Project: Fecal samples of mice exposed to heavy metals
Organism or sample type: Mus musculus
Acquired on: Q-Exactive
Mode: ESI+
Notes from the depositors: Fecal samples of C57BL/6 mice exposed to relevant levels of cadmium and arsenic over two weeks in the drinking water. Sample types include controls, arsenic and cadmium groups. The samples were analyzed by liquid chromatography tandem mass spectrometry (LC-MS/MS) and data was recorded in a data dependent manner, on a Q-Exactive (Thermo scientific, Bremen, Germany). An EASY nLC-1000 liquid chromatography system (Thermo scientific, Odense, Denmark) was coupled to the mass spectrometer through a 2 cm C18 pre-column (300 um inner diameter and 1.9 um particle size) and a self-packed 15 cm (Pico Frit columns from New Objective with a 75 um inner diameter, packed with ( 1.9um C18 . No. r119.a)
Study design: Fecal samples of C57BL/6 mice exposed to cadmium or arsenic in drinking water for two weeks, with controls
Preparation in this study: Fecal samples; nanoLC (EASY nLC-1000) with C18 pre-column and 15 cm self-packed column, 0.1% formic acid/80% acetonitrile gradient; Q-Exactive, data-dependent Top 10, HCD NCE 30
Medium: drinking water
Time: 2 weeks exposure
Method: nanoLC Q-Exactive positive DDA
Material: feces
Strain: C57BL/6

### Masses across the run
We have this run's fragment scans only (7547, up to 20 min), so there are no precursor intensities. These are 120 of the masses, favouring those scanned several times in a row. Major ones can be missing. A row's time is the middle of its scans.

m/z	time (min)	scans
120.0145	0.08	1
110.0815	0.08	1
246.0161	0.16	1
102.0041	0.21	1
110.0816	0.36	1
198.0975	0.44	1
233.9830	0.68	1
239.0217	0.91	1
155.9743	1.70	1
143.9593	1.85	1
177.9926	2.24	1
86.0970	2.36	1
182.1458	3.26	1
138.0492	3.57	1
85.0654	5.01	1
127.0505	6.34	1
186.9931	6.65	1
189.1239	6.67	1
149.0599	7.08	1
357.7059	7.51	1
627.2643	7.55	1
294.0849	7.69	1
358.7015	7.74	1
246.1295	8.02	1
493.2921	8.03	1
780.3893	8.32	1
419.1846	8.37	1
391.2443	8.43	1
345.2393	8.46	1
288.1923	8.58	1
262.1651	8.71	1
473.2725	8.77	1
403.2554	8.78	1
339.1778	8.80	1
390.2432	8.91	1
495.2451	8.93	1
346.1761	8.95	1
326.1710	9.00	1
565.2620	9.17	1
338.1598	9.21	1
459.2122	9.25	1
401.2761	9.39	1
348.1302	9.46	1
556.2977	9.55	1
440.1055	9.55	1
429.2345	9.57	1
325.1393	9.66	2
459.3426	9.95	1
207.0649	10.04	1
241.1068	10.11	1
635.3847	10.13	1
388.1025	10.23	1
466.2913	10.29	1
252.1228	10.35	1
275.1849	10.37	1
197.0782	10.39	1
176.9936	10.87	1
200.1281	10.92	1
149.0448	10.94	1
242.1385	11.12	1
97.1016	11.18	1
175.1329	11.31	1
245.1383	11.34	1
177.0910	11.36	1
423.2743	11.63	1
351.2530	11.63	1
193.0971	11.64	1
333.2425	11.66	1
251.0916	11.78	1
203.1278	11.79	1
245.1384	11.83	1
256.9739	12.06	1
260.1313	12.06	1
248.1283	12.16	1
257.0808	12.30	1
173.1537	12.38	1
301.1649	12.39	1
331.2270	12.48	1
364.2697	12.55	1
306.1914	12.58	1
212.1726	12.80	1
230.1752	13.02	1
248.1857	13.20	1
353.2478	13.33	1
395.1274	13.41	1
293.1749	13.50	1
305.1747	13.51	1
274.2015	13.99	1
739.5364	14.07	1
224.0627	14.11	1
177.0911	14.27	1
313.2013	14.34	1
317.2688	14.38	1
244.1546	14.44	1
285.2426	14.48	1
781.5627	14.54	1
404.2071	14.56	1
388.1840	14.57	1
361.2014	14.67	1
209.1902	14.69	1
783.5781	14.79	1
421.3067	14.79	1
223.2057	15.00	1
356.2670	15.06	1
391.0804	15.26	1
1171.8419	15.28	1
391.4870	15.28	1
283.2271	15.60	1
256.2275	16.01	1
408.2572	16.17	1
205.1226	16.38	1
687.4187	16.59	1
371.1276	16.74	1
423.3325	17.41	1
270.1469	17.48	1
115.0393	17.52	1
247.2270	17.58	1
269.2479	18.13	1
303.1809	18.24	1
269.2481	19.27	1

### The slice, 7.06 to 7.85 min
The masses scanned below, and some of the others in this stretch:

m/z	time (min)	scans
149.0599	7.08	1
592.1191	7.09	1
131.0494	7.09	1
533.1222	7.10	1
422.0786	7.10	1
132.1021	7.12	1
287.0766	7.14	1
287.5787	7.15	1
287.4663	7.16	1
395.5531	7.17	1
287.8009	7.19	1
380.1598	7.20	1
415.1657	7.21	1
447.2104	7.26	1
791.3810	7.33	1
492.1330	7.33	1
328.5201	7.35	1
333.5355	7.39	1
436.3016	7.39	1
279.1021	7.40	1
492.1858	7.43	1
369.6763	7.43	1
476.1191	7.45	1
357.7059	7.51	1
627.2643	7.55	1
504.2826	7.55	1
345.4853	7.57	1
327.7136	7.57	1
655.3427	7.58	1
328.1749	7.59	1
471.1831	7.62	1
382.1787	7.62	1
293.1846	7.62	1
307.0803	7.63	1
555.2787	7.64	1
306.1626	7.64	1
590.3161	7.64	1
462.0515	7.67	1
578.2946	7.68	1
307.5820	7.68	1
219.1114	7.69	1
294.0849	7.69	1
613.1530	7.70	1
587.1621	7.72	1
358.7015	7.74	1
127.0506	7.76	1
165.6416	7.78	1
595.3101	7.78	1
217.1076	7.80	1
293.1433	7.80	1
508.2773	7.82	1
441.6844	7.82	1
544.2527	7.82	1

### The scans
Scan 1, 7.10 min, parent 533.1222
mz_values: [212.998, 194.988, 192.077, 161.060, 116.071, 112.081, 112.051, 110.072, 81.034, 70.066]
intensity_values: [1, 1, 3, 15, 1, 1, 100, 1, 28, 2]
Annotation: Tentative composition C18H26N6O9PS+.
Structure candidates for C18H25N6O9PS [M+H]+, most likely first:
- Nc1ccn(C2CC(O)C(COP(O)(=S)OC3CC(n4ccc(N)nc4=O)OC3CO)O2)c(=O)n1 0.43
- none of these 0.57
Peak assignments:
- 81.034 C5H5O+
- 112.051 C4H6N3O+

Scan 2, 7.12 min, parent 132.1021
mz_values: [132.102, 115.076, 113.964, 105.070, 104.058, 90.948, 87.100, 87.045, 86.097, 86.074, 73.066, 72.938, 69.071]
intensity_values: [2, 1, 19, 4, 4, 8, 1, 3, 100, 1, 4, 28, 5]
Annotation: Ion C6H14NO2+, likely [M+H]+ of C6H13NO2; structure open.
Structure candidates for C6H13NO2 [M+H]+, most likely first:
- Leucine, CC(C)CC(N)C(=O)O 0.25
- Isoleucine, CCC(C)C(N)C(=O)O 0.11
- Norleucine, CCCCC(N)C(=O)O 0.03
- none of these 0.61
Peak assignments:
- 69.071 C5H9+
- 73.066 C4H9O+
- 86.097 C5H12N+
- 132.102 C6H14NO2+ precursor

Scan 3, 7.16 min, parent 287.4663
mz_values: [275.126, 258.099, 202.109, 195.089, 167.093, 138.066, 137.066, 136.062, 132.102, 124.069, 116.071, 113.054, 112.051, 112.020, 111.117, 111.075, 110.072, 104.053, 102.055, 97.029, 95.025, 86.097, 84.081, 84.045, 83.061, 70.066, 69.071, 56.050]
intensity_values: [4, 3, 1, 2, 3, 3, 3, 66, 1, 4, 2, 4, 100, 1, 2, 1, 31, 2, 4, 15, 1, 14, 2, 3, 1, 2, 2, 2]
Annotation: Fragments with one fitting formula: 86.097 C5H12N+.

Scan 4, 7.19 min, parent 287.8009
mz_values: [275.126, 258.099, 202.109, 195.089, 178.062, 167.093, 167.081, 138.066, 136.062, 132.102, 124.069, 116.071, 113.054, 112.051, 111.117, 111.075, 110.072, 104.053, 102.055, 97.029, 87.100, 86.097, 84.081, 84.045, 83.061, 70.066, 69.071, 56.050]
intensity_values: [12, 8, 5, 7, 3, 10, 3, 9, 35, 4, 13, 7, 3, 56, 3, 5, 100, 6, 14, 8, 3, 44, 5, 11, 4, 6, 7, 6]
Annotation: Fragments with one fitting formula: 86.097 C5H12N+, 84.045 C4H6NO+, 70.066 C4H8N+, 69.071 C5H9+, 56.050 C3H6N+. Possible markers: 86.097 (leucine or isoleucine immonium).

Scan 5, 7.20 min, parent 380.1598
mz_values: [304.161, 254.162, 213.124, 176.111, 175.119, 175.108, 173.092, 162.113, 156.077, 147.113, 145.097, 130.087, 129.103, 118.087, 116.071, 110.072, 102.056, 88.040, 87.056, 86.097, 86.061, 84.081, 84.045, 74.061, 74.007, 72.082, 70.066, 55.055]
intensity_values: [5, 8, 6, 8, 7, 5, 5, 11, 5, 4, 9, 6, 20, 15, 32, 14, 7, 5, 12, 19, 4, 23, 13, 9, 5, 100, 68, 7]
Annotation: Fragments with one fitting formula: 173.092 C7H13N2O3+, 162.113 C7H16NO3+, 145.097 C6H13N2O2+, 130.087 C6H12NO2+, 129.103 C6H13N2O+, 118.087 C5H12NO2+, 116.071 C5H10NO2+, 110.072 C5H8N3+, 102.056 C4H8NO2+, 88.040 C3H6NO2+, 87.056 C3H7N2O+, 86.097 C5H12N+, 84.081 C5H10N+, 84.045 C4H6NO+, 74.061 C3H8NO+, 72.082 C4H10N+, 70.066 C4H8N+, 55.055 C4H7+. Possible markers: 86.097 (leucine or isoleucine immonium), 84.081 (lysine or pipecolate immonium), 70.066 (proline immonium).

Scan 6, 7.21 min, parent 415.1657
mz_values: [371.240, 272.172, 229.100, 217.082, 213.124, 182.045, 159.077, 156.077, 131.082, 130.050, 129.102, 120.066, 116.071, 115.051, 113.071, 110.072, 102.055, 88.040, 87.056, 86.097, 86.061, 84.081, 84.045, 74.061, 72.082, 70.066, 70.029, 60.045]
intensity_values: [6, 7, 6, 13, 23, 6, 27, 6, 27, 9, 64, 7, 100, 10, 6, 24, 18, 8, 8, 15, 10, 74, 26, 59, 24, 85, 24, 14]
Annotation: Candidate ion formulas, none certain: C25H23N2O4+, score 0.47. Fragments with one fitting formula: 159.077 C6H11N2O3+, 156.077 C6H10N3O2+, 131.082 C5H11N2O2+, 130.050 C5H8NO3+, 120.066 C4H10NO3+, 116.071 C5H10NO2+, 115.051 C4H7N2O2+, 113.071 C5H9N2O+, 110.072 C5H8N3+, 102.055 C4H8NO2+, 88.040 C3H6NO2+, 87.056 C3H7N2O+, 86.097 C5H12N+, 86.061 C4H8NO+, 84.081 C5H10N+, 84.045 C4H6NO+, 74.061 C3H8NO+, 72.082 C4H10N+, 70.066 C4H8N+, 70.029 C3H4NO+, 60.045 C2H6NO+. Possible markers: 110.072 (histidine immonium), 86.097 (leucine or isoleucine immonium), 84.081 (lysine or pipecolate immonium).

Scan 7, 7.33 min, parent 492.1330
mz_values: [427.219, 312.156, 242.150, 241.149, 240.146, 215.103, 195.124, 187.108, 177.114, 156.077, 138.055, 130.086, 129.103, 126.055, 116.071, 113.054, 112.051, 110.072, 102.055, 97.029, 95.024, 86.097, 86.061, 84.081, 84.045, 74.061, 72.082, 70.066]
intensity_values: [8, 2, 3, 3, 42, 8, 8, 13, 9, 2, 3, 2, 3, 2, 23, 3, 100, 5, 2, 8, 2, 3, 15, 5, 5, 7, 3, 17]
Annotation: Fragments with one fitting formula: 116.071 C5H10NO2+, 112.051 C4H6N3O+, 110.072 C5H8N3+, 97.029 C5H5O2+, 86.061 C4H8NO+, 84.045 C4H6NO+, 74.061 C3H8NO+, 70.066 C4H8N+. Possible markers: 70.066 (proline immonium).

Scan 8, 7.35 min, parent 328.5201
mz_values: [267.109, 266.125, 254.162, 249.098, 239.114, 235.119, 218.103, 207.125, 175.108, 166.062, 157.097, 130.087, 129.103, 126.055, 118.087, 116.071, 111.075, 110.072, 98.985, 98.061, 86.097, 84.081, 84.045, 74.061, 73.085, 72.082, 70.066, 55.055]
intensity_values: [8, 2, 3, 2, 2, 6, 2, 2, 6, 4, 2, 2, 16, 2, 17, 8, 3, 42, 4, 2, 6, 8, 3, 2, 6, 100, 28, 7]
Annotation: Fragments with one fitting formula: 118.087 C5H12NO2+, 116.071 C5H10NO2+, 110.072 C5H8N3+, 86.097 C5H12N+, 84.081 C5H10N+, 72.082 C4H10N+, 70.066 C4H8N+, 55.055 C4H7+. Possible markers: 110.072 (histidine immonium), 70.066 (proline immonium).

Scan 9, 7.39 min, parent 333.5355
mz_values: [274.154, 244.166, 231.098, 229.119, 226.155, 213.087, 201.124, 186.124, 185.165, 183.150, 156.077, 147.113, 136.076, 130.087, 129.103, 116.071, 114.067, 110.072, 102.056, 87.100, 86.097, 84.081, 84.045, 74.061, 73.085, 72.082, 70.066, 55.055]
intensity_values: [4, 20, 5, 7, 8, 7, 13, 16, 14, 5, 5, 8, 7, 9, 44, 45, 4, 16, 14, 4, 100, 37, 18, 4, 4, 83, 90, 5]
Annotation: Fragments with one fitting formula: 130.087 C6H12NO2+, 129.103 C6H13N2O+, 116.071 C5H10NO2+, 110.072 C5H8N3+, 102.056 C4H8NO2+, 86.097 C5H12N+, 84.081 C5H10N+, 84.045 C4H6NO+, 72.082 C4H10N+, 70.066 C4H8N+. Possible markers: 110.072 (histidine immonium), 86.097 (leucine or isoleucine immonium), 84.081 (lysine or pipecolate immonium).

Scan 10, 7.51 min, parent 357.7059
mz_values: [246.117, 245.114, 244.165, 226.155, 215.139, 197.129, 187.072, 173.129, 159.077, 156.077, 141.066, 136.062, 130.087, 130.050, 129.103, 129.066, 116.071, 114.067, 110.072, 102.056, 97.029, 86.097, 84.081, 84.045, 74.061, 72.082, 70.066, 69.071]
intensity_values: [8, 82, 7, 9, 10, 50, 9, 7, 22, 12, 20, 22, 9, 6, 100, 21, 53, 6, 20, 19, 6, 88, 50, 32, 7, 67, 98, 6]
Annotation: Fragments with one fitting formula: 156.077 C6H10N3O2+, 141.066 C6H9N2O2+, 130.087 C6H12NO2+, 130.050 C5H8NO3+, 129.103 C6H13N2O+, 129.066 C5H9N2O2+, 116.071 C5H10NO2+, 114.067 C4H8N3O+, 110.072 C5H8N3+, 102.056 C4H8NO2+, 97.029 C5H5O2+, 86.097 C5H12N+, 84.081 C5H10N+, 84.045 C4H6NO+, 74.061 C3H8NO+, 72.082 C4H10N+, 70.066 C4H8N+, 69.071 C5H9+. Possible markers: 110.072 (histidine immonium), 86.097 (leucine or isoleucine immonium), 84.081 (lysine or pipecolate immonium).

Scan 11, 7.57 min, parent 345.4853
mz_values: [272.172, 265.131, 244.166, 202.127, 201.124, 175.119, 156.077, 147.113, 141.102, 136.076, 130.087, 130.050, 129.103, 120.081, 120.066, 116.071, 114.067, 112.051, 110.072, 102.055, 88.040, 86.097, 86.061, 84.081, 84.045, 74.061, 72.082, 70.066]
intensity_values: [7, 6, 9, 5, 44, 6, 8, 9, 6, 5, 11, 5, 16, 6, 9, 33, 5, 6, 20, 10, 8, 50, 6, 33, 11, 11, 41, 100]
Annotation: Fragments with one fitting formula: 130.087 C6H12NO2+, 130.050 C5H8NO3+, 129.103 C6H13N2O+, 120.081 C8H10N+, 120.066 C4H10NO3+, 116.071 C5H10NO2+, 114.067 C4H8N3O+, 112.051 C4H6N3O+, 110.072 C5H8N3+, 102.055 C4H8NO2+, 88.040 C3H6NO2+, 86.097 C5H12N+, 86.061 C4H8NO+, 84.081 C5H10N+, 84.045 C4H6NO+, 74.061 C3H8NO+, 72.082 C4H10N+, 70.066 C4H8N+. Possible markers: 110.072 (histidine immonium), 86.097 (leucine or isoleucine immonium), 84.081 (lysine or pipecolate immonium).

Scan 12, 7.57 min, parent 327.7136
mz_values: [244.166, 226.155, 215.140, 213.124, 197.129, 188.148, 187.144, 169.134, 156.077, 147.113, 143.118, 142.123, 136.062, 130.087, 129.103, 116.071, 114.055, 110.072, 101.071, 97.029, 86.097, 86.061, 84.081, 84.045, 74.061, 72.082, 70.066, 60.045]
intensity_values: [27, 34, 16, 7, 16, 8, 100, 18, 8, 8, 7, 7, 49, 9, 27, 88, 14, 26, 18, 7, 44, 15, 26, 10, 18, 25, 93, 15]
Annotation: Fragments with one fitting formula: 116.071 C5H10NO2+, 114.055 C5H8NO2+, 110.072 C5H8N3+, 101.071 C4H9N2O+, 97.029 C5H5O2+, 86.097 C5H12N+, 86.061 C4H8NO+, 84.081 C5H10N+, 84.045 C4H6NO+, 74.061 C3H8NO+, 72.082 C4H10N+, 70.066 C4H8N+, 60.045 C2H6NO+. Possible markers: 110.072 (histidine immonium), 86.097 (leucine or isoleucine immonium), 84.081 (lysine or pipecolate immonium).

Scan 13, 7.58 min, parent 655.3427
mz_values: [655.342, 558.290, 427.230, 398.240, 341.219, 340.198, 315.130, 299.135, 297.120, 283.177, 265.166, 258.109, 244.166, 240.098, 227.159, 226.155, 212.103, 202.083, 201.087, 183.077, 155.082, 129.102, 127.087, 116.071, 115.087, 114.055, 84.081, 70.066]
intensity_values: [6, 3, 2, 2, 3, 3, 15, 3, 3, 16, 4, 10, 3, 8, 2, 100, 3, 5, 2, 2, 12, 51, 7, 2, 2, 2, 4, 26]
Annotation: Ion C28H47N8O10+, likely [M+H]+ of C28H46N8O10; structure open. Likely class: Polypeptides.
Structure candidates for C28H46N8O10 [M+H]+, most likely first:
- CC(=O)NC(C)C(=O)NC(CO)C(=O)NCC(=O)NCC(=O)N1CCCC1C(=O)NC(CCCCN)C(=O)N1CCCC1C(=O)O (in silico) 0.20
- none of these 0.80
Peak assignments:
- 70.066 C4H8N+
- 84.081 C5H10N+
- 127.087 C6H11N2O+
- 129.102 C6H13N2O+
- 155.082 C7H11N2O2+
- 202.083 C7H12N3O4+
- 226.155 C11H20N3O2+
- 240.098 C10H14N3O4+
- 258.109 C10H16N3O5+
- 655.342 C28H47N8O10+ precursor

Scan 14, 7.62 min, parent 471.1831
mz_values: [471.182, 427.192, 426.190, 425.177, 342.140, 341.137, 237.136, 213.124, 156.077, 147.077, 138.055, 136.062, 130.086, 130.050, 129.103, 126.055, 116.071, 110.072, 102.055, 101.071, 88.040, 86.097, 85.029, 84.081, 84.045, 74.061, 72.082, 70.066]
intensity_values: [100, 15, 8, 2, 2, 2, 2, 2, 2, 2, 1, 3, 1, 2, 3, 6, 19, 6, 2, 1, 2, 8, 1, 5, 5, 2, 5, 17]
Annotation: Candidate ion formulas, none certain: C17H31N2O13+, score 0.78. If right, neutral C17H30N2O13, [M+H]+. If C17H31N2O13+: fragment formulas: 427.192 C16H31N2O11+, 425.177 C16H29N2O11+, 342.140 C12H24NO10+, 341.137 C15H21N2O7+, 213.124 C10H17N2O3+, 147.077 C5H11N2O3+, 138.055 C7H8NO2+, 130.086 C6H12NO2+, 130.050 C5H8NO3+, 129.103 C6H13N2O+, 126.055 C6H8NO2+, 116.071 C5H10NO2+, 102.055 C4H8NO2+, 101.071 C4H9N2O+, 88.040 C3H6NO2+, 86.097 C5H12N+, 85.029 C4H5O2+, 84.081 C5H10N+, 84.045 C4H6NO+, 74.061 C3H8NO+, 72.082 C4H10N+, 70.066 C4H8N+.

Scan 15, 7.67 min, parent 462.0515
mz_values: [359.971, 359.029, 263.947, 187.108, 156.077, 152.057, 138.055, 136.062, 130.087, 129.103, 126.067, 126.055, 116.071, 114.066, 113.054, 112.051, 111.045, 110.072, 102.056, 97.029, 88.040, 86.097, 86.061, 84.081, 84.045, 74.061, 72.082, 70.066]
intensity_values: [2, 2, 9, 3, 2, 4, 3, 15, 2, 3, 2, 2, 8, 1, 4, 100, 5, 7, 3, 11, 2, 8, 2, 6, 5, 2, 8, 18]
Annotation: Candidate ion formulas, none certain: C10H17N5O14P+, score 0.11. Fragments with one fitting formula: 116.071 C5H10NO2+, 112.051 C4H6N3O+, 111.045 C6H7O2+, 110.072 C5H8N3+, 97.029 C5H5O2+, 86.097 C5H12N+, 84.081 C5H10N+, 84.045 C4H6NO+, 72.082 C4H10N+, 70.066 C4H8N+. Possible markers: 70.066 (proline immonium).

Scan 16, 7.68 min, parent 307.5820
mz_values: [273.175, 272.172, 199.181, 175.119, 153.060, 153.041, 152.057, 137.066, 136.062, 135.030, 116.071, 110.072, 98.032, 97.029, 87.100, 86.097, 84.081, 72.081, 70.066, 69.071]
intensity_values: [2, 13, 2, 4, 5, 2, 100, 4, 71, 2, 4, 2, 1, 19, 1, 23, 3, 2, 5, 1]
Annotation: Fragments with one fitting formula: 97.029 C5H5O2+, 86.097 C5H12N+, 70.066 C4H8N+. Possible markers: 86.097 (leucine or isoleucine immonium).

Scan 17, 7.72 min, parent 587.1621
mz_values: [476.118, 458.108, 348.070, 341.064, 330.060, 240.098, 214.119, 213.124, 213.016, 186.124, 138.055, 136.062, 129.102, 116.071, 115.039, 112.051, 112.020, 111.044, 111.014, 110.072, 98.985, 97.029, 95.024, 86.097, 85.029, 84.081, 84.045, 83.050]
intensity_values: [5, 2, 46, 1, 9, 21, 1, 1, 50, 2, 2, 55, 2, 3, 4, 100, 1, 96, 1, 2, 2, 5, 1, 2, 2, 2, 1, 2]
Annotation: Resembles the [M+H]+ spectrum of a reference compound (Nc1ccn(C2OC(CO)C(OP(=O)(O)OCC3OC(n4cnc5c(N)ncnc54)C(O)C3O)C2O)c(=O)n1, m/z 573.1453); the precursor differs by +CH2. Likely C20H27N8O11P, observed as [M+H]+. The link is tentative.
Peak assignments:
- 83.050 C5H7O+
- 84.045 C4H6NO+
- 84.081 C5H10N+
- 85.029 C4H5O2+
- 86.097 C5H12N+
- 97.029 C5H5O2+
- 110.072 C5H8N3+
- 111.044 C6H7O2+
- 112.051 C4H6N3O+
- 115.039 C5H7O3+
- 116.071 C5H10NO2+
- 129.102 C6H13N2O+

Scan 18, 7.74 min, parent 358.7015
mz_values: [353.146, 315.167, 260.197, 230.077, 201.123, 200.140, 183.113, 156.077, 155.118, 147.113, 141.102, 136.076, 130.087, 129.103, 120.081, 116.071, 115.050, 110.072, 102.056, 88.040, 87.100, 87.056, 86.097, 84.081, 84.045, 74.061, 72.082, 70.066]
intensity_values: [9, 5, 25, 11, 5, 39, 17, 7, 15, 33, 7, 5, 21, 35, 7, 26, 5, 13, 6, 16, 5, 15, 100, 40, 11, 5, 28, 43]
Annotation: Fragments with one fitting formula: 156.077 C6H10N3O2+, 147.113 C6H15N2O2+, 129.103 C6H13N2O+, 120.081 C8H10N+, 116.071 C5H10NO2+, 110.072 C5H8N3+, 102.056 C4H8NO2+, 88.040 C3H6NO2+, 87.056 C3H7N2O+, 86.097 C5H12N+, 84.081 C5H10N+, 84.045 C4H6NO+, 74.061 C3H8NO+, 72.082 C4H10N+, 70.066 C4H8N+. Possible markers: 86.097 (leucine or isoleucine immonium), 84.081 (lysine or pipecolate immonium), 70.066 (proline immonium).

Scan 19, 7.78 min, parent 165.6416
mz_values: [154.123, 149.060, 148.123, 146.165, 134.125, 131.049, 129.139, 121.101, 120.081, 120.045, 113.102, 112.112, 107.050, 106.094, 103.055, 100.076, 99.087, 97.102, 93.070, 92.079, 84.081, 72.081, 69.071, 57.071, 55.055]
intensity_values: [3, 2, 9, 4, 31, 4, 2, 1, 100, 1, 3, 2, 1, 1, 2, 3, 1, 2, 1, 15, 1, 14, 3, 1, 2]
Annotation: Unknown.

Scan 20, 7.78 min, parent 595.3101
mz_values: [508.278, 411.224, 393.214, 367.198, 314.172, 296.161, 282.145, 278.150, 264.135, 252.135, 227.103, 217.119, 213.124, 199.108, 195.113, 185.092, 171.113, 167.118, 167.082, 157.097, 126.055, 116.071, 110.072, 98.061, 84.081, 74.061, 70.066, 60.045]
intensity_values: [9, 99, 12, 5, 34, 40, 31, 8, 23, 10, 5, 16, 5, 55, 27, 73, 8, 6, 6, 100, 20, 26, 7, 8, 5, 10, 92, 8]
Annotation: Ion C27H43N6O9+, likely [M+H]+ of C27H42N6O9; structure open.
Structure candidates for C27H42N6O9 [M+H]+, most likely first:
- CC(O)C(NC(=O)C1CCCN1C(=O)C1CCCN1C(=O)C1CCCN1C(=O)C(N)CO)C(=O)N1CCCC1C(=O)O (in silico) 0.22
- none of these 0.78
Peak assignments:
- 60.045 C2H6NO+
- 70.066 C4H8N+
- 74.061 C3H8NO+
- 84.081 C5H10N+
- 98.061 C5H8NO+
- 110.072 C5H8N3+
- 116.071 C5H10NO2+
- 126.055 C6H8NO2+
- 157.097 C7H13N2O2+
- 167.082 C8H11N2O2+
- 167.118 C9H15N2O+
- 171.113 C8H15N2O2+
- 185.092 C8H13N2O3+
- 195.113 C10H15N2O2+
- 199.108 C9H15N2O3+
- 213.124 C10H17N2O3+
- 217.119 C9H17N2O4+
- 227.103 C10H15N2O4+
- 252.135 C12H18N3O3+
- 264.135 C13H18N3O3+
- 278.150 C14H20N3O3+
- 282.145 C13H20N3O4+
- 296.161 C14H22N3O4+
- 314.172 C14H24N3O5+
- 411.224 C19H31N4O6+
- 508.278 C24H38N5O7+

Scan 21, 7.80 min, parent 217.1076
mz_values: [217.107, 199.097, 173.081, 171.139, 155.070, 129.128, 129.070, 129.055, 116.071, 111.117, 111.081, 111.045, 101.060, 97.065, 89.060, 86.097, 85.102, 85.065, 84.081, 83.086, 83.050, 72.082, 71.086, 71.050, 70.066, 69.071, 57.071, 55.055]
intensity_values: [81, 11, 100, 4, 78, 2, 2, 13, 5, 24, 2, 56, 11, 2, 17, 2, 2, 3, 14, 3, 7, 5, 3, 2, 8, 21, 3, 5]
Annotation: The ion is best explained as C10H17O5+.
Peak assignments:
- 55.055 C4H7+
- 69.071 C5H9+
- 83.050 C5H7O+
- 89.060 C4H9O2+
- 101.060 C5H9O2+
- 111.045 C6H7O2+
- 111.117 C8H15+
- 129.055 C6H9O3+
- 155.070 C8H11O3+
- 173.081 C8H13O4+
- 199.097 C10H15O4+
- 217.107 C10H17O5+ precursor

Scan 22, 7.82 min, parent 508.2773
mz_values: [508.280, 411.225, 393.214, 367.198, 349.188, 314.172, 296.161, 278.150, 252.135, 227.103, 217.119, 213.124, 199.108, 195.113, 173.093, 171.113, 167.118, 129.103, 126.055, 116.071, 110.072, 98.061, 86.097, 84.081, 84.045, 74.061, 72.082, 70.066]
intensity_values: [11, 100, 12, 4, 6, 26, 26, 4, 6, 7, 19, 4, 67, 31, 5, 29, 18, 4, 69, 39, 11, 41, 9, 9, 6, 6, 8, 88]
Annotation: Ion C24H38N5O7+, likely [M+H]+ of C24H37N5O7; structure open.
Structure candidates for C24H37N5O7 [M+H]+, most likely first:
- CC(O)C(NC(=O)C1CCCN1C(=O)C1CCCN1C(=O)C1CCCN1)C(=O)N1CCCC1C(=O)O (in silico) 0.13
- CC(O)C(NC(=O)C1CCCN1C(=O)C1CCCN1)C(=O)N1CCCC1C(=O)N1CCCC1C(=O)O 0.10
- none of these 0.77
Peak assignments:
- 70.066 C4H8N+
- 72.082 C4H10N+
- 74.061 C3H8NO+
- 84.045 C4H6NO+
- 84.081 C5H10N+
- 86.097 C5H12N+
- 98.061 C5H8NO+
- 110.072 C5H8N3+
- 116.071 C5H10NO2+
- 126.055 C6H8NO2+
- 129.103 C6H13N2O+
- 167.118 C9H15N2O+
- 171.113 C8H15N2O2+
- 173.093 C7H13N2O3+
- 195.113 C10H15N2O2+
- 199.108 C9H15N2O3+
- 213.124 C10H17N2O3+
- 217.119 C9H17N2O4+
- 227.103 C10H15N2O4+
- 252.135 C12H18N3O3+
- 296.161 C14H22N3O4+
- 314.172 C14H24N3O5+
- 349.188 C17H25N4O4+
- 367.198 C17H27N4O5+
- 393.214 C19H29N4O5+
- 411.225 C19H31N4O6+
- 508.280 C24H38N5O7+ precursor

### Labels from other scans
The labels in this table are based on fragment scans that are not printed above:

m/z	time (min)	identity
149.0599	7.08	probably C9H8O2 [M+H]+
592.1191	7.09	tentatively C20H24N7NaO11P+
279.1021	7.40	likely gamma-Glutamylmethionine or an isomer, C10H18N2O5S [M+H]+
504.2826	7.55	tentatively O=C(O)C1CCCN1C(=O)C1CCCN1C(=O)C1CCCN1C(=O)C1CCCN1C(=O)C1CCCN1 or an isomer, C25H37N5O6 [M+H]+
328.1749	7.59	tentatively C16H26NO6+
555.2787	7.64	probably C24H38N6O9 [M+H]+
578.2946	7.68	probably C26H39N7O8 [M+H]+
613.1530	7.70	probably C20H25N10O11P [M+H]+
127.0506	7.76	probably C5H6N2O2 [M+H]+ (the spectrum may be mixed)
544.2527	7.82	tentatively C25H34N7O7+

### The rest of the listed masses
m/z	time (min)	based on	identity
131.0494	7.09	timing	probably [M+H-H2O]+ of the molecule that gives 149.0599 (C9H8O2)
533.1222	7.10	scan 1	tentatively C18H26N6O9PS+
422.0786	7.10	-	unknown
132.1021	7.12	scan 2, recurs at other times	probably C6H13NO2 [M+H]+ (perhaps background, or a peak's tail)
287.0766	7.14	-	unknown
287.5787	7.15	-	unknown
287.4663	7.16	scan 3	unknown
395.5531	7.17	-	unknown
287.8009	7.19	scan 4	unknown
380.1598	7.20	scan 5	unknown
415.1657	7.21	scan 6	unknown
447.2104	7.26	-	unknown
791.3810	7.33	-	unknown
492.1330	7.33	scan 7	unknown
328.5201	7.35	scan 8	unknown
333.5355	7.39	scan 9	unknown
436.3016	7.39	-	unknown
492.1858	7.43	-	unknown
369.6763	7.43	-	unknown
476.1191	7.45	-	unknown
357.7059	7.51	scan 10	unknown
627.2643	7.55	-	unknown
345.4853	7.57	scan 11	unknown
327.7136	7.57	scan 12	unknown
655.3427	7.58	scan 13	probably C28H46N8O10 [M+H]+
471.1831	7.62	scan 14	unknown
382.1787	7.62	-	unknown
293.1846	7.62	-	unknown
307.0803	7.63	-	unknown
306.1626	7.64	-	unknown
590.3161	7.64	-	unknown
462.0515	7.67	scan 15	unknown
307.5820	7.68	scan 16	unknown
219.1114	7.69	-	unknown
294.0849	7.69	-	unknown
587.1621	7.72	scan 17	probably C20H27N8O11P [M+H]+
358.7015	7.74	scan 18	unknown
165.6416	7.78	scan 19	unknown
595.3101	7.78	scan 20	probably C27H42N6O9 [M+H]+
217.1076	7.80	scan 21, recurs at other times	C10H17O5+ (perhaps background, or a peak's tail)
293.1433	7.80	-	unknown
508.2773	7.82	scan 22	probably C24H37N5O7 [M+H]+
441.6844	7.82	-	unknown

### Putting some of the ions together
- At 7.08 min, 2 masses probably come from one molecule, C9H8O2: 149.0599 [M+H]+ and 131.0494 [M+H-H2O]+.